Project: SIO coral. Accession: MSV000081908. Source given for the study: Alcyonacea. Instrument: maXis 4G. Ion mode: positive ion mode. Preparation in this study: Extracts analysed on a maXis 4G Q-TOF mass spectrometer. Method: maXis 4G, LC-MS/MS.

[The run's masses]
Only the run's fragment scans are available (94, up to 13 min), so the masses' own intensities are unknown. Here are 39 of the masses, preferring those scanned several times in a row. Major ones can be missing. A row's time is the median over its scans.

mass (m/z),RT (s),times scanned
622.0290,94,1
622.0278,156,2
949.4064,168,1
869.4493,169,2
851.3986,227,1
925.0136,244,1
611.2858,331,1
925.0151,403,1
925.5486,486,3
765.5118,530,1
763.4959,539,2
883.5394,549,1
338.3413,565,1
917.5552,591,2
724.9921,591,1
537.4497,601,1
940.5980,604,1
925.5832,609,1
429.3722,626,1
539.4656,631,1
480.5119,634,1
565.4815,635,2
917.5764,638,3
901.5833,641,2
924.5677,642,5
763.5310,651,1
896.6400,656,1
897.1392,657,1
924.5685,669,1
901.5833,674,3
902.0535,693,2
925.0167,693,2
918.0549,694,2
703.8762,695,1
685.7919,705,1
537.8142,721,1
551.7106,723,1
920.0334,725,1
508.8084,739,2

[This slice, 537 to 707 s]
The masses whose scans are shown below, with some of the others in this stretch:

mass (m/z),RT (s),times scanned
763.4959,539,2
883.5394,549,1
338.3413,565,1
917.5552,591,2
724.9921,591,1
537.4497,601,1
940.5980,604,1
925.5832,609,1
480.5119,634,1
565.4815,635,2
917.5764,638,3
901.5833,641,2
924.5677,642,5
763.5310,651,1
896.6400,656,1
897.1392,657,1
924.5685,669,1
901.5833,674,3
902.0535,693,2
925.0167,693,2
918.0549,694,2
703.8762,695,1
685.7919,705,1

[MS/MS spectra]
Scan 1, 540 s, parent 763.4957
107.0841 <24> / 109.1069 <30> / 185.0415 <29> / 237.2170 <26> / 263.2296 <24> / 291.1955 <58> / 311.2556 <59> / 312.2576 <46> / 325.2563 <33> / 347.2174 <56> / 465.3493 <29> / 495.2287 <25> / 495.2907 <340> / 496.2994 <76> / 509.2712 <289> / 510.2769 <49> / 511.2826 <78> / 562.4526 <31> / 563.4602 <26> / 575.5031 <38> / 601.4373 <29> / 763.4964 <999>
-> Tentative composition C41H72NaO11+.
Assigned peaks:
- 763.4964 = C41H72NaO11+ (precursor)
- 575.5031 = C37H67O4+
- 563.4602 = C33H64NaO5+
- 495.2907 = C25H44NaO8+
- 347.2174 = C19H32NaO4+
- 291.1955 = C18H27O3+
- 237.2170 = C14H30NaO+
- 185.0415 = C6H10NaO5+

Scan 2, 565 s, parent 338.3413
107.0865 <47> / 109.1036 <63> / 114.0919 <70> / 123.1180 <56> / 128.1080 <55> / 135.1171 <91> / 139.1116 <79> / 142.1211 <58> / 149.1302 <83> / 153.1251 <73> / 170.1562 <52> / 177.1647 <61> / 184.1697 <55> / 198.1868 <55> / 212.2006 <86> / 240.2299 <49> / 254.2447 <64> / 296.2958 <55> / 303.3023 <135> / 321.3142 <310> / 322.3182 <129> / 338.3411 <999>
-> Tentatively the lipid FA 22:1 amide (C22H43NO, [M+H]+).

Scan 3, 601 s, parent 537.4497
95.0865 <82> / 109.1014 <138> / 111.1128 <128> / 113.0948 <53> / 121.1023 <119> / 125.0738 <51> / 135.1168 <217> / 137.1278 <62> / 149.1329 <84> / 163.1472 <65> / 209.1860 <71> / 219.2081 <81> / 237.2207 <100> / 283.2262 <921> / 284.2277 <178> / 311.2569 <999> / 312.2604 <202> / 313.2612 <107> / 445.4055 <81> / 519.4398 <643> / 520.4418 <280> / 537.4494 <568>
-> Tentative composition C33H61O5+.
Assigned peaks:
- 537.4494 = C33H61O5+ (precursor)
- 519.4398 = C33H59O4+ (H2O lost)
- 283.2262 = C17H31O3+
- 237.2207 = C16H29O+
- 163.1472 = C12H19+
- 149.1329 = C11H17+
- 135.1168 = C10H15+
- 113.0948 = C7H13O+
- 109.1014 = C8H13+

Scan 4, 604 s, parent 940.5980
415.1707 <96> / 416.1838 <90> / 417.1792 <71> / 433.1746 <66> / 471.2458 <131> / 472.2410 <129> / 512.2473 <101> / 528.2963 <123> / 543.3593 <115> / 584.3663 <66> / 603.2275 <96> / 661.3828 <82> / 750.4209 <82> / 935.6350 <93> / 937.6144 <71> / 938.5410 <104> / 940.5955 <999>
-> Likely formula C56H84O10 ([M+Na]+, ion C56H84NaO10+). The selected precursor is its M+1 isotope peak.

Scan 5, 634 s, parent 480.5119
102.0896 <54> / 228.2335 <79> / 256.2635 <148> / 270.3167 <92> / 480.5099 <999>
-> Likely formula C32H65NO ([M+H]+, ion C32H66NO+).

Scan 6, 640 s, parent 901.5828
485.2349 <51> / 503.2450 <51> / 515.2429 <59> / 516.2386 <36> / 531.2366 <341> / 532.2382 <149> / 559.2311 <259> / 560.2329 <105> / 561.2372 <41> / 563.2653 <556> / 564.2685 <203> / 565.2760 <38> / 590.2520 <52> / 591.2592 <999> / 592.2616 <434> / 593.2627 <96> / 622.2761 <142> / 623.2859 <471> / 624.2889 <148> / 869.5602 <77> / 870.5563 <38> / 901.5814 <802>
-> Likely formula C56H76N4O6 ([M+H]+, ion C56H77N4O6+).
Candidates for C56H76N4O6 [M+H]+, with the chance of each:
- C=CC1=C(C)C2=NC1=CC1=NC(=CC3=C(C)C4=C(O)C(OC)(C(=O)OC)C(=C5NC(=C2)C(C)C5CCC(=O)OCC=C(C)CCCC(C)CCCC(C)CCCC(C)C)C4=N3)C(CC)=C1C 0.19
- something else 0.81
Assigned peaks:
- 901.5814 = C56H77N4O6+ (precursor)
- 623.2859 = C36H39N4O6+
- 622.2761 = C36H38N4O6+•
- 591.2592 = C35H35N4O5+
- 590.2520 = C37H36NO6+
- 563.2653 = C34H35N4O4+
- 559.2311 = C34H31N4O4+
- 531.2366 = C33H31N4O3+
- 503.2450 = C32H31N4O2+

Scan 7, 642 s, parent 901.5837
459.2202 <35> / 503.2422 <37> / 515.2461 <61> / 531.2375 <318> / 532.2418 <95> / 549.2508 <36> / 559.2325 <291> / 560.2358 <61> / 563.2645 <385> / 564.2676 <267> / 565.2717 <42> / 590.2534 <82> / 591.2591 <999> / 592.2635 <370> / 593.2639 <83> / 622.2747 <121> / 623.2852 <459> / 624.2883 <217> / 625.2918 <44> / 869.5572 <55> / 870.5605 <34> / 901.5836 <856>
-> Tentative composition C56H77N4O6+. A better scan would help confirm this.
Candidates for C56H76N4O6 [M+H]+, with the chance of each:
- C=CC1=C(C)C2=NC1=CC1=NC(=CC3=C(C)C4=C(O)C(OC)(C(=O)OC)C(=C5NC(=C2)C(C)C5CCC(=O)OCC=C(C)CCCC(C)CCCC(C)CCCC(C)C)C4=N3)C(CC)=C1C 0.12
- something else 0.88
Assigned peaks:
- 901.5836 = C56H77N4O6+ (precursor)
- 869.5572 = C55H73N4O5+ (CH4O lost)
- 623.2852 = C36H39N4O6+
- 622.2747 = C36H38N4O6+•
- 591.2591 = C35H35N4O5+
- 590.2534 = C37H36NO6+
- 563.2645 = C34H35N4O4+
- 559.2325 = C34H31N4O4+
- 531.2375 = C33H31N4O3+

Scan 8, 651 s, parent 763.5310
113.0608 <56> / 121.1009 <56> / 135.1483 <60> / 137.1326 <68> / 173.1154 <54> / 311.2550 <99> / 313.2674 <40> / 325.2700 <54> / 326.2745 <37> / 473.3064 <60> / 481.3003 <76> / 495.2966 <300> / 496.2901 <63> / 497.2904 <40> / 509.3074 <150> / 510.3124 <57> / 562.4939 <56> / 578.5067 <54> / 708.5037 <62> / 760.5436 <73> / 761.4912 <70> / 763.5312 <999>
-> Fragments with one fitting formula: 137.1326 C10H17+, 121.1009 C9H13+. Formula: undetermined. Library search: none.

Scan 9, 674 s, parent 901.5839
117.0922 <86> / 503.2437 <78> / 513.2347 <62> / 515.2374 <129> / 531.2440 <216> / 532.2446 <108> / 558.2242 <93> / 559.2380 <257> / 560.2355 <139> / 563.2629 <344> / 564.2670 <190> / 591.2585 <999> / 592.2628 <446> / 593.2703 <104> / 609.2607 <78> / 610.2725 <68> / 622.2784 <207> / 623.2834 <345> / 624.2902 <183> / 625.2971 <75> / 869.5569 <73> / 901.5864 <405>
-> Tentative composition C56H77N4O6+. A better scan would help confirm this.
Candidates for C56H76N4O6 [M+H]+, with the chance of each:
- C=CC1=C(C)C2=NC1=CC1=NC(=CC3=C(C)C4=C(O)C(OC)(C(=O)OC)C(=C5NC(=C2)C(C)C5CCC(=O)OCC=C(C)CCCC(C)CCCC(C)CCCC(C)C)C4=N3)C(CC)=C1C 0.12
- something else 0.88
Assigned peaks:
- 901.5864 = C56H77N4O6+ (precursor)
- 869.5569 = C55H73N4O5+ (CH4O lost)
- 625.2971 = C36H41N4O6+
- 624.2902 = C36H40N4O6+•
- 623.2834 = C36H39N4O6+
- 622.2784 = C36H38N4O6+•
- 591.2585 = C35H35N4O5+
- 563.2629 = C34H35N4O4+
- 558.2242 = C36H32NO5+
- 515.2374 = C30H33N3O5+•
- 513.2347 = C31H33N2O5+

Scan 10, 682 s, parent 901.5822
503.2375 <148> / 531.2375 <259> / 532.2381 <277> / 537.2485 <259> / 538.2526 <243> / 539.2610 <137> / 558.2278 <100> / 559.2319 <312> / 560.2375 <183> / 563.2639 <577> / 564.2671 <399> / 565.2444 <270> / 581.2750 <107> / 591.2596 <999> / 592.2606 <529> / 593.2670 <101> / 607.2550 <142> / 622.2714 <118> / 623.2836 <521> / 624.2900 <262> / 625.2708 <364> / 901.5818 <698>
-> Tentative composition C56H77N4O6+.
Candidates for C56H76N4O6 [M+H]+, with the chance of each:
- C=CC1=C(C)C2=NC1=CC1=NC(=CC3=C(C)C4=C(O)C(OC)(C(=O)OC)C(=C5NC(=C2)C(C)C5CCC(=O)OCC=C(C)CCCC(C)CCCC(C)CCCC(C)C)C4=N3)C(CC)=C1C 0.19
- something else 0.81
Assigned peaks:
- 901.5818 = C56H77N4O6+ (precursor)
- 624.2900 = C36H40N4O6+•
- 623.2836 = C36H39N4O6+
- 607.2550 = C35H35N4O6+
- 591.2596 = C35H35N4O5+
- 581.2750 = C34H37N4O5+
- 565.2444 = C33H33N4O5+
- 563.2639 = C34H35N4O4+
- 560.2375 = C34H32N4O4+•
- 559.2319 = C34H31N4O4+
- 558.2278 = C36H32NO5+
- 539.2610 = C32H35N4O4+
- 537.2485 = C32H33N4O4+
- 531.2375 = C33H31N4O3+
- 503.2375 = C29H33N3O5+•

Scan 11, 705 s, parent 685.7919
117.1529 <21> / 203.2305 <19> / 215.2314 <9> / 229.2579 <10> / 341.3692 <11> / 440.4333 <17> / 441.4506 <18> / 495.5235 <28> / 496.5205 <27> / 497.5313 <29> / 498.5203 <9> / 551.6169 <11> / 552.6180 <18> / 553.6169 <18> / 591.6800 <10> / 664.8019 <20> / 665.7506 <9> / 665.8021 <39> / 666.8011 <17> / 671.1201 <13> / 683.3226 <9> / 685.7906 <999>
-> Likely inorganic or metal-containing ion.

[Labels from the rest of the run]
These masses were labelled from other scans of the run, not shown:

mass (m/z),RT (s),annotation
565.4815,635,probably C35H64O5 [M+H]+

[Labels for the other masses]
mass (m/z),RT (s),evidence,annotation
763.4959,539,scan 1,tentatively C41H72NaO11+
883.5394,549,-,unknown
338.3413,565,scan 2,"tentatively FA 22:1 amide, C22H43NO [M+H]+, usually a lab contaminant"
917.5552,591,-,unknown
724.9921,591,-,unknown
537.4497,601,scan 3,tentatively C33H61O5+
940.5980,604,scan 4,perhaps an isotope peak of C56H84NaO10+
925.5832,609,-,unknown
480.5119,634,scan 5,probably C32H65NO [M+H]+
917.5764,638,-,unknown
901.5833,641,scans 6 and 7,probably C56H76N4O6 [M+H]+
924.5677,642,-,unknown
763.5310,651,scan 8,unknown
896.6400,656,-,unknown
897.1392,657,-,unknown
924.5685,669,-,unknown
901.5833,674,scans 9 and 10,tentatively C56H77N4O6+
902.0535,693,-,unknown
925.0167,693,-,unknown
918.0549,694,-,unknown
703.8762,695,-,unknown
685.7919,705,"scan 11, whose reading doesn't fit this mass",unknown